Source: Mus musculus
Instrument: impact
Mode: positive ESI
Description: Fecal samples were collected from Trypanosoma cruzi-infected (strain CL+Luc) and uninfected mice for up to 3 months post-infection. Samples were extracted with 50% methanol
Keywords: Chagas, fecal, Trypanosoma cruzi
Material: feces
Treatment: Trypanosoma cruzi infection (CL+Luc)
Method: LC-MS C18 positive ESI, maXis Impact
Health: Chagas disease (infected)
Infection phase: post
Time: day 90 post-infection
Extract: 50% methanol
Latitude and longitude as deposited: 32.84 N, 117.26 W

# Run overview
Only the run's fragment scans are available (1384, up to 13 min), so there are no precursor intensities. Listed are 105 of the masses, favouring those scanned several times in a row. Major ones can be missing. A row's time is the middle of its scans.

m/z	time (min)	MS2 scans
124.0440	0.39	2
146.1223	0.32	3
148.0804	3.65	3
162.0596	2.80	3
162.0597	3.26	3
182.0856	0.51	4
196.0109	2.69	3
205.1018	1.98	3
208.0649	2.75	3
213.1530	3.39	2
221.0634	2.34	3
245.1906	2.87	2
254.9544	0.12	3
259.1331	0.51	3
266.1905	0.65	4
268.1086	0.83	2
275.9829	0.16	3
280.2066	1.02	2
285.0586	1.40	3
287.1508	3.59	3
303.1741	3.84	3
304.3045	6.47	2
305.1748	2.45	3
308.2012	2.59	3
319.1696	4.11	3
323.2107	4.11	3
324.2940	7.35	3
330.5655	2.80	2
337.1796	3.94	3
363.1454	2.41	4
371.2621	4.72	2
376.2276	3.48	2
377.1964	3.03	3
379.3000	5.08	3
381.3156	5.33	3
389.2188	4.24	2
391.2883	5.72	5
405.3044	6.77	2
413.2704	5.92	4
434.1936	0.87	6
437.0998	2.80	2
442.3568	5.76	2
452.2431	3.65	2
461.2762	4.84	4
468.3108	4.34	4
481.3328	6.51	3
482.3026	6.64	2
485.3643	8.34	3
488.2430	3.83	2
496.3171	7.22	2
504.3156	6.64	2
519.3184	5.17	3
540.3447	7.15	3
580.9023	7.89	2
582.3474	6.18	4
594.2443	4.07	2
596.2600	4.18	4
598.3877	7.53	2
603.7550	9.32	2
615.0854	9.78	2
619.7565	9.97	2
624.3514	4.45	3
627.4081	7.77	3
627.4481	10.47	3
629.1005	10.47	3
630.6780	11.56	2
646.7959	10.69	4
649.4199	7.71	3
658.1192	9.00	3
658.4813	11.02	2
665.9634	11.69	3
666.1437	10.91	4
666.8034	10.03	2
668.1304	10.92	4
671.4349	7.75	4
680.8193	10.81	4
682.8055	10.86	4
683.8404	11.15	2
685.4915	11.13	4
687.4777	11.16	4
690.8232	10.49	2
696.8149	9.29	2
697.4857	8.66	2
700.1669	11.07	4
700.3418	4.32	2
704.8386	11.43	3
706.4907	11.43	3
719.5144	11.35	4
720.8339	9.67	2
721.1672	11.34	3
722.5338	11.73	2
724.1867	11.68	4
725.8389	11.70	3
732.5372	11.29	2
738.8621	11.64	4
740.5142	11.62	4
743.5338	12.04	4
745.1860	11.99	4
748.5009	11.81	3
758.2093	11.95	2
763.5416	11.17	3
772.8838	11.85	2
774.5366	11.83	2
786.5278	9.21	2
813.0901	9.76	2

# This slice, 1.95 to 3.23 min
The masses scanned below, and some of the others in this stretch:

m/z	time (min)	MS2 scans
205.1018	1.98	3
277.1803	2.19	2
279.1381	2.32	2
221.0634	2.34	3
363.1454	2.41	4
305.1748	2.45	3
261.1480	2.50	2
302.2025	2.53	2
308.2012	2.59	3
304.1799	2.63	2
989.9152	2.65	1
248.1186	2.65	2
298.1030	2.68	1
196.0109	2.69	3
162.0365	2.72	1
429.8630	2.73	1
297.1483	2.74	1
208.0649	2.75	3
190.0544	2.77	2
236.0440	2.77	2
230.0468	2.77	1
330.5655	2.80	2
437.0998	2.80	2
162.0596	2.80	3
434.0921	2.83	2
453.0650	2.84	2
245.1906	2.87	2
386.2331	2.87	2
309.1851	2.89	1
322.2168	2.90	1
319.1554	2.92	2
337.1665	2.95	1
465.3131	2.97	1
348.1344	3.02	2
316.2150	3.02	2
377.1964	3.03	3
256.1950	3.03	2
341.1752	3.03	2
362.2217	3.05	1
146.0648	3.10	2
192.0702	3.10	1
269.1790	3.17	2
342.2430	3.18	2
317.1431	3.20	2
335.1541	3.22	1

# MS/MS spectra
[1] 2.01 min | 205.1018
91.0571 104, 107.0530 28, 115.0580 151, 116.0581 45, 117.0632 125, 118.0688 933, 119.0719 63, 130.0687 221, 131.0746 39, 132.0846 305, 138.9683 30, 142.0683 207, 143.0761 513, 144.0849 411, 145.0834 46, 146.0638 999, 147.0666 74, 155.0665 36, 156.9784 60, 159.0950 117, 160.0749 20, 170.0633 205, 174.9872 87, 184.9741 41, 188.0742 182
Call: Level 4: C8H16N2O2S | [M+H]+.
Peaks:
- 91.0571 C4H11S+
- 115.0580 C6H11S+ (C2H6N2O2 lost)
- 118.0688 C5H12NS+ (C3H5NO2 lost)
- 130.0687 C6H12NS+ (C2H5NO2 lost)
- 132.0846 C6H14NS+ (C2H3NO2 lost)
- 142.0683 C7H12NS+ (CH5NO2 lost)
- 144.0849 C7H14NS+ (CH3NO2 lost)
- 146.0638 C6H12NOS+ (C2H5NO lost)
- 159.0950 C7H15N2S+ (CH2O2 lost)
- 170.0633 C8H12NOS+ (H2O + NH3 lost)
- 188.0742 C8H14NO2S+ (NH3 lost)

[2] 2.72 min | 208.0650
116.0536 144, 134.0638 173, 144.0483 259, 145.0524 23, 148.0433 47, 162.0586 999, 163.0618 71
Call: The ion is C7H14NO4S+. Estimated probability 0.92. Class: Carboxylic acids and derivatives.
Peaks:
- 116.0536 C5H10NS+ (C2H4O4 lost)
- 134.0638 C5H12NOS+ (C2H2O3 lost)
- 144.0483 C6H10NOS+ (CH2O2 + H2O lost)
- 148.0433 C5H10NO2S+ (C2H4O2 lost)
- 162.0586 C6H12NO2S+ (CH2O2 lost)

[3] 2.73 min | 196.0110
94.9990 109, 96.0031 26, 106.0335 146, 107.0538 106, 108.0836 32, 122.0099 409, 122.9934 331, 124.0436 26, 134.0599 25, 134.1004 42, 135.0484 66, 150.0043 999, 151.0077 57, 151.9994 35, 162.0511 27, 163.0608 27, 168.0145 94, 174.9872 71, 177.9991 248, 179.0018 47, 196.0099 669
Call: Level 4: C5H9NO3S2 | [M+H]+.
Peaks:
- 94.9990 C2H7S2+
- 106.0335 C3H8NOS+ (C2H2O2S lost)
- 122.0099 C3H8NS2+ (C2H2O3 lost)
- 122.9934 C3H7OS2+ (C2H3NO2 lost)
- 150.0043 C4H8NOS2+ (CH2O2 lost)
- 168.0145 C4H10NO2S2+ (CO lost)
- 177.9991 C5H8NO2S2+ (H2O lost)
- 196.0099 C5H10NO3S2+ precursor

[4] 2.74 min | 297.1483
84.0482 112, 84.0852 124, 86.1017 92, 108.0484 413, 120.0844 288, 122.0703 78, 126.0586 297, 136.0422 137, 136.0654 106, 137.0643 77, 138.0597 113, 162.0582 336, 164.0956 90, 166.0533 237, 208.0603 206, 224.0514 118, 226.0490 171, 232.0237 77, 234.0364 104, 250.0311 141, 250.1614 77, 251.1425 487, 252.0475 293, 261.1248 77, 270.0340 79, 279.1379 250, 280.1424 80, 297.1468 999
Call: Mass differences fit H2O to 279.1379, CH2O2 to 251.1425. Candidate ion formulas, none certain: C11H25N2O5S+, score 0.13.

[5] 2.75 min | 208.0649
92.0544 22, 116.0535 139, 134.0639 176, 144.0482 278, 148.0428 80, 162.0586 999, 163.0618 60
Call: The ion is C7H14NO4S+. Estimated probability 0.92. Class: Carboxylic acids and derivatives.
Peaks:
- 116.0535 C5H10NS+ (C2H4O4 lost)
- 134.0639 C5H12NOS+ (C2H2O3 lost)
- 144.0482 C6H10NOS+ (CH2O2 + H2O lost)
- 148.0428 C5H10NO2S+ (C2H4O2 lost)
- 162.0586 C6H12NO2S+ (CH2O2 lost)

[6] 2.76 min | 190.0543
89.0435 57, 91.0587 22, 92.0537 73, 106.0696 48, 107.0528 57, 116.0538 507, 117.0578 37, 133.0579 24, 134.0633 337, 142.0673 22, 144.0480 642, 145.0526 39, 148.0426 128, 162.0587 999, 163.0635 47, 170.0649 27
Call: Ion C7H12NO3S+, likely [M+H]+ of C7H11NO3S; structure open. Estimated probability 0.91. Class: Carboxylic acids and derivatives.
Possible structures for C7H11NO3S [M+H]+ (probability):
- CC(NC1CCSC1=O)C(=O)O 0.13
- none of these 0.87
Peaks:
- 89.0435 C4H9S+
- 92.0537 C3H10NS+ (C4H2O3 lost)
- 106.0696 C4H12NS+ (C3O3 lost)
- 107.0528 C4H11OS+ (C3HNO2 lost)
- 116.0538 C5H10NS+ (C2H2O3 lost)
- 134.0633 C5H12NOS+ (C2O2 lost)
- 144.0480 C6H10NOS+ (CH2O2 lost)
- 148.0426 C5H10NO2S+ (C2H2O lost)
- 162.0587 C6H12NO2S+ (CO lost)

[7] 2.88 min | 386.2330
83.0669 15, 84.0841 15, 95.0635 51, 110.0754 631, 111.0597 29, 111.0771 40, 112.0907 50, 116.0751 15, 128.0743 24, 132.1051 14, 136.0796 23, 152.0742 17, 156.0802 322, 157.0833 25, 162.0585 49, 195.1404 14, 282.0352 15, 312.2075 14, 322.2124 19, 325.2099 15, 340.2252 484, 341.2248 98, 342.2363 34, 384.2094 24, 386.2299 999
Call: Best ion formula, uncertain: C18H32N3O6+. A better scan would help confirm this. Estimated probability 0.59.
Peaks:
- 340.2252 C17H30N3O4+ (CH2O2 lost)
- 386.2299 C18H32N3O6+ precursor

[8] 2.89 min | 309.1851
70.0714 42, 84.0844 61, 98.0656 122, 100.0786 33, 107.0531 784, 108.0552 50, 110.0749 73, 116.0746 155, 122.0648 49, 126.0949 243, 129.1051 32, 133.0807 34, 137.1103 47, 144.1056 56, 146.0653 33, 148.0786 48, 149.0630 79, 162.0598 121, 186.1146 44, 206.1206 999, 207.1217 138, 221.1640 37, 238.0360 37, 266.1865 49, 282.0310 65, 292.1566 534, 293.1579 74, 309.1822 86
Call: Best ion formula, uncertain: C16H25N2O4+. A better scan would help confirm this. Some main peaks are unassigned, so the spectrum may be mixed.

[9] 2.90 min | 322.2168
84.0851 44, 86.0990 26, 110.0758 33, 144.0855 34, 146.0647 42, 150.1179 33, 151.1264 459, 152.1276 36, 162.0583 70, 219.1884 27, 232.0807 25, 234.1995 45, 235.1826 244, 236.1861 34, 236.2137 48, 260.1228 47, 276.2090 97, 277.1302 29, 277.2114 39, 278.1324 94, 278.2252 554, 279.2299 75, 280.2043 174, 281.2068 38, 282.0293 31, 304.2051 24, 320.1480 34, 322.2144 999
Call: Mass differences fit CO2 to 278.2252. Candidate ion formulas, none certain: C15H33NO4P+, score 0.52. If right, neutral C15H32NO4P, [M+H]+. Assuming C15H33NO4P+: assigned ions: 304.2051 C15H31NO3P+, 280.2043 C13H31NO3P+.

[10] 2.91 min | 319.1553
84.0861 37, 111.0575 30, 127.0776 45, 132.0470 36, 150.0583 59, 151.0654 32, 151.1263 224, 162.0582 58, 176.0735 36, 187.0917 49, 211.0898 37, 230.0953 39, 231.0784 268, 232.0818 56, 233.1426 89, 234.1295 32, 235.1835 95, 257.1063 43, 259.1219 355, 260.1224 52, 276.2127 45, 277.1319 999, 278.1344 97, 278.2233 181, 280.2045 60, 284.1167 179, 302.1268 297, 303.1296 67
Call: Best ion formula, uncertain: C14H19N6O3+. A better scan would help confirm this. Estimated probability 0.68.
Peaks:
- 127.0776 C7H11O2+
- 231.0784 C12H11N2O3+ (C2H8N4 lost)
- 233.1426 C12H17N4O+ (C2H2N2O2 lost)
- 257.1063 C13H13N4O2+ (CH6N2O lost)
- 259.1219 C13H15N4O2+ (CH4N2O lost)
- 277.1319 C13H17N4O3+ (CH2N2 lost)
- 284.1167 C14H14N5O2+ (H2O + NH3 lost)
- 302.1268 C14H16N5O3+ (NH3 lost)

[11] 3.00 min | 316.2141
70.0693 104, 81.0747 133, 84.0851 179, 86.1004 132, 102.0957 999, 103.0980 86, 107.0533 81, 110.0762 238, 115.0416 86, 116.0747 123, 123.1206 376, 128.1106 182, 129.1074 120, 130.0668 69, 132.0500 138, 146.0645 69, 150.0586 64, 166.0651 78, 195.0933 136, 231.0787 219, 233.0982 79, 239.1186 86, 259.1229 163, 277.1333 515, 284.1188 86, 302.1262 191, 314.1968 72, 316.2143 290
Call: Best ion formula, uncertain: C16H30NO5+. A better scan would help confirm this. Some main peaks are unassigned, so the spectrum may be mixed.

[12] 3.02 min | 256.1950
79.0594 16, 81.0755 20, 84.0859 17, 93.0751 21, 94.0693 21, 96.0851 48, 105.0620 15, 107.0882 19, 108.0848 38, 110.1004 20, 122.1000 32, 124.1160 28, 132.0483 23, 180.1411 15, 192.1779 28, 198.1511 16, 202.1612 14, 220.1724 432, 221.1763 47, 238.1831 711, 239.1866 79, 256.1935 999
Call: Mass differences fit H2O to 238.1831, 2 H2O to 220.1724.

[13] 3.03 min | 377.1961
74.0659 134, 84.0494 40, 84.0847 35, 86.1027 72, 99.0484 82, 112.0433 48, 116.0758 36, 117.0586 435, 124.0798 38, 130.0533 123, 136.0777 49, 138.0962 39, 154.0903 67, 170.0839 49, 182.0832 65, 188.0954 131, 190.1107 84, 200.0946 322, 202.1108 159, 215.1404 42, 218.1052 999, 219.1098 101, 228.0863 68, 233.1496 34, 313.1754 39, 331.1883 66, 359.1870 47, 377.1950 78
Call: Ion C16H29N2O8+, likely [M+H]+ of C16H28N2O8; structure open. A better scan would help confirm this. Estimated probability 0.77.
Peaks:
- 136.0777 C8H10NO+
- 182.0832 C9H12NO3+
- 200.0946 C9H14NO4+
- 215.1404 C10H19N2O3+
- 218.1052 C9H16NO5+
- 228.0863 C10H14NO5+
- 331.1883 C15H27N2O6+ (CH2O2 lost)
- 377.1950 C16H29N2O8+ precursor

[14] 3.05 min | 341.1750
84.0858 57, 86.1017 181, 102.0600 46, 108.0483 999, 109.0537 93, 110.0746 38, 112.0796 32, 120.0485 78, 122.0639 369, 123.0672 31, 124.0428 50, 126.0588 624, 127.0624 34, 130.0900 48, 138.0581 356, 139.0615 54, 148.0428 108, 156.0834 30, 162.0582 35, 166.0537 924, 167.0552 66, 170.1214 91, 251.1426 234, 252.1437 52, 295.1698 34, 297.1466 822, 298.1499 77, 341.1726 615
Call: Likely metal adduct ion. Estimated probability 0.56.

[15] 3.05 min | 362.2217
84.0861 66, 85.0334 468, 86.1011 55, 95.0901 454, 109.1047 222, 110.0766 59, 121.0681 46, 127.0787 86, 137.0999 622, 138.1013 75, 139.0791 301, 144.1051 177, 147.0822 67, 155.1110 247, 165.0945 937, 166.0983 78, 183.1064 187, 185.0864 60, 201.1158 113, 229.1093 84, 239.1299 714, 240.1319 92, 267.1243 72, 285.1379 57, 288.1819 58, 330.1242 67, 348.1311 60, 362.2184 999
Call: Best ion formula, uncertain: C17H32NO7+. A better scan would help confirm this. Some main peaks are unassigned, so the spectrum may be mixed.

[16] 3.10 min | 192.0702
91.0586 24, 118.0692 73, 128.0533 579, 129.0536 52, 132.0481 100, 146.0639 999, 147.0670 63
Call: Tentatively N-acetyl-dl-methionine, CSCCC(NC(C)=O)C(=O)O (C7H13NO3S, [M+H]+). Estimated probability 0.52. Class: Carboxylic acids and derivatives.
Possible structures for C7H13NO3S [M+H]+ (probability):
- N-acetyl-dl-methionine, CSCCC(NC(C)=O)C(=O)O 0.52
- CC(=O)CNC(CCS)C(=O)O 0.05
- none of these 0.43
Peaks:
- 118.0692 C5H12NS+ (C2H2O3 lost)
- 128.0533 C6H10NS+ (CH2O2 + H2O lost)
- 132.0481 C5H10NOS+ (C2H4O2 lost)
- 146.0639 C6H12NOS+ (CH2O2 lost)

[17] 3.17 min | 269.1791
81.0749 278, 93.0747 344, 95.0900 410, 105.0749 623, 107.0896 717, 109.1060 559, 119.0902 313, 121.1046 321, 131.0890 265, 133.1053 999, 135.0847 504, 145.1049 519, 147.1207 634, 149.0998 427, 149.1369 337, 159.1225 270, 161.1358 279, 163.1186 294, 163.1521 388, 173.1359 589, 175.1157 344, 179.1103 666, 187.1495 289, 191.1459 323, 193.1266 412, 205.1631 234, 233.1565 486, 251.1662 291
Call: Mass differences fit 2 H2O to 233.1565, CH2O2 + H2O to 205.1631.

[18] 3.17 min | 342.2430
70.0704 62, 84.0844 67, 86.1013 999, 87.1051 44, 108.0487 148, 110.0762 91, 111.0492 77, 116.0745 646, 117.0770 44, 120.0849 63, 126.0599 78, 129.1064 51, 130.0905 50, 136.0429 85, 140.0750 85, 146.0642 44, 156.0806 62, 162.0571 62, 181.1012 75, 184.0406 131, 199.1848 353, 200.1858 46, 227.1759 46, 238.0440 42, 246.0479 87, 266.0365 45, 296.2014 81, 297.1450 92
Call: Best ion formula, uncertain: C17H32N3O4+. Some main peaks are unassigned, so the spectrum may be mixed.

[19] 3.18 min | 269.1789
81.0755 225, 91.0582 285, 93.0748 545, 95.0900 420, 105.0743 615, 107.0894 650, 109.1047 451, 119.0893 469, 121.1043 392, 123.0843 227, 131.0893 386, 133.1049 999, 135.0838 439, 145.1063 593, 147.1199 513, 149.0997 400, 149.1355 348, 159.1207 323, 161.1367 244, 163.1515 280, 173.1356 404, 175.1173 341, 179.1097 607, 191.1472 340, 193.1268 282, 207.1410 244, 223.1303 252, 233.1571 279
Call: Mass differences fit 2 H2O to 233.1571.

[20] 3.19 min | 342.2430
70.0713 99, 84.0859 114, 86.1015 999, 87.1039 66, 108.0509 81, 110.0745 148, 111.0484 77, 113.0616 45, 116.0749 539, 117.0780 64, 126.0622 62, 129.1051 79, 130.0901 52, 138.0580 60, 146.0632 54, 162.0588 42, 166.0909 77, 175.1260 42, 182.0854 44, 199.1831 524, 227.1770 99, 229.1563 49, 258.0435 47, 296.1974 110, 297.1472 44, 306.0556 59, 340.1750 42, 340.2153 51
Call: Best ion formula, uncertain: C17H32N3O4+. Some main peaks are unassigned, so the spectrum may be mixed.

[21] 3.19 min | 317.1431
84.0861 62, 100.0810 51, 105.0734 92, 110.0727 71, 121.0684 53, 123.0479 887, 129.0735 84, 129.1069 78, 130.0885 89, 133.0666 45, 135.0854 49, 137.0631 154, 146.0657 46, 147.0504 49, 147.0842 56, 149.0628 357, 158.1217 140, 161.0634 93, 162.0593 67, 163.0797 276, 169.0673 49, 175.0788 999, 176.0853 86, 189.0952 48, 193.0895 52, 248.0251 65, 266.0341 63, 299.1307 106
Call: Best ion formula, uncertain: C18H21O5+. A better scan would help confirm this. Some main peaks are unassigned, so the spectrum may be mixed.

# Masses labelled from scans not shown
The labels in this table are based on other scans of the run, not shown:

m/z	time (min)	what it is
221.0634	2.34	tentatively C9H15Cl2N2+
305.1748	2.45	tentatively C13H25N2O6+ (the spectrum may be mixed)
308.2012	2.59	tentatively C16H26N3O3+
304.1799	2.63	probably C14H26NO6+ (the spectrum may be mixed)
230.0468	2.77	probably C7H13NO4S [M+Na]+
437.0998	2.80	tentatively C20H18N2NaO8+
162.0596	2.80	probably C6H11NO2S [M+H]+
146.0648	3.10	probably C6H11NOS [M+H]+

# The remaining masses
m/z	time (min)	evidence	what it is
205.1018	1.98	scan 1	probably C8H16N2O2S [M+H]+
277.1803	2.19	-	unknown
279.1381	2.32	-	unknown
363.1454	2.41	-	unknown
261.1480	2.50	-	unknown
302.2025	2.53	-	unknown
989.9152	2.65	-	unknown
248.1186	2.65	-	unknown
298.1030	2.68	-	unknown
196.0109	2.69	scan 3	probably C5H9NO3S2 [M+H]+
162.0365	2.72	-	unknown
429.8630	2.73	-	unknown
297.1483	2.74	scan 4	unknown
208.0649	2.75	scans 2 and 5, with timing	probably [M+H]+ of the molecule that gives 230.0468 (C7H13NO4S)
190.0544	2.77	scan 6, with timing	probably [M+H-H2O]+ of the molecule that gives 230.0468 (C7H13NO4S)
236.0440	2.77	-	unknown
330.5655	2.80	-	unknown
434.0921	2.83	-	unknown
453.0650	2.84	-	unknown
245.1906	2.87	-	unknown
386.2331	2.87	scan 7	tentatively C18H32N3O6+
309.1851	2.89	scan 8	tentatively C16H25N2O4+ (the spectrum may be mixed)
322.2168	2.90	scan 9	unknown
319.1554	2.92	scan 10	tentatively C14H19N6O3+
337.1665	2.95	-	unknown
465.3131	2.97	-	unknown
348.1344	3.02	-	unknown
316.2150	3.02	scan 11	tentatively C16H30NO5+ (the spectrum may be mixed)
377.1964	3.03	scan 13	probably C16H28N2O8 [M+H]+
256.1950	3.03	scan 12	unknown
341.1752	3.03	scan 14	probably a metal adduct ion
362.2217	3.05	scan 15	tentatively C17H32NO7+ (the spectrum may be mixed)
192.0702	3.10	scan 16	tentatively N-acetyl-dl-methionine, C7H13NO3S [M+H]+
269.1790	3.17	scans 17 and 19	unknown
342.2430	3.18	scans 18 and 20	tentatively C17H32N3O4+ (the spectrum may be mixed)
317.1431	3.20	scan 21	tentatively C18H21O5+ (the spectrum may be mixed)
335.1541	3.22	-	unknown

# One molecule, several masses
- At 2.77 min, 3 masses probably come from one molecule, C7H13NO4S: 230.0468 [M+Na]+, 208.0649 [M+H]+ and 190.0544 [M+H-H2O]+.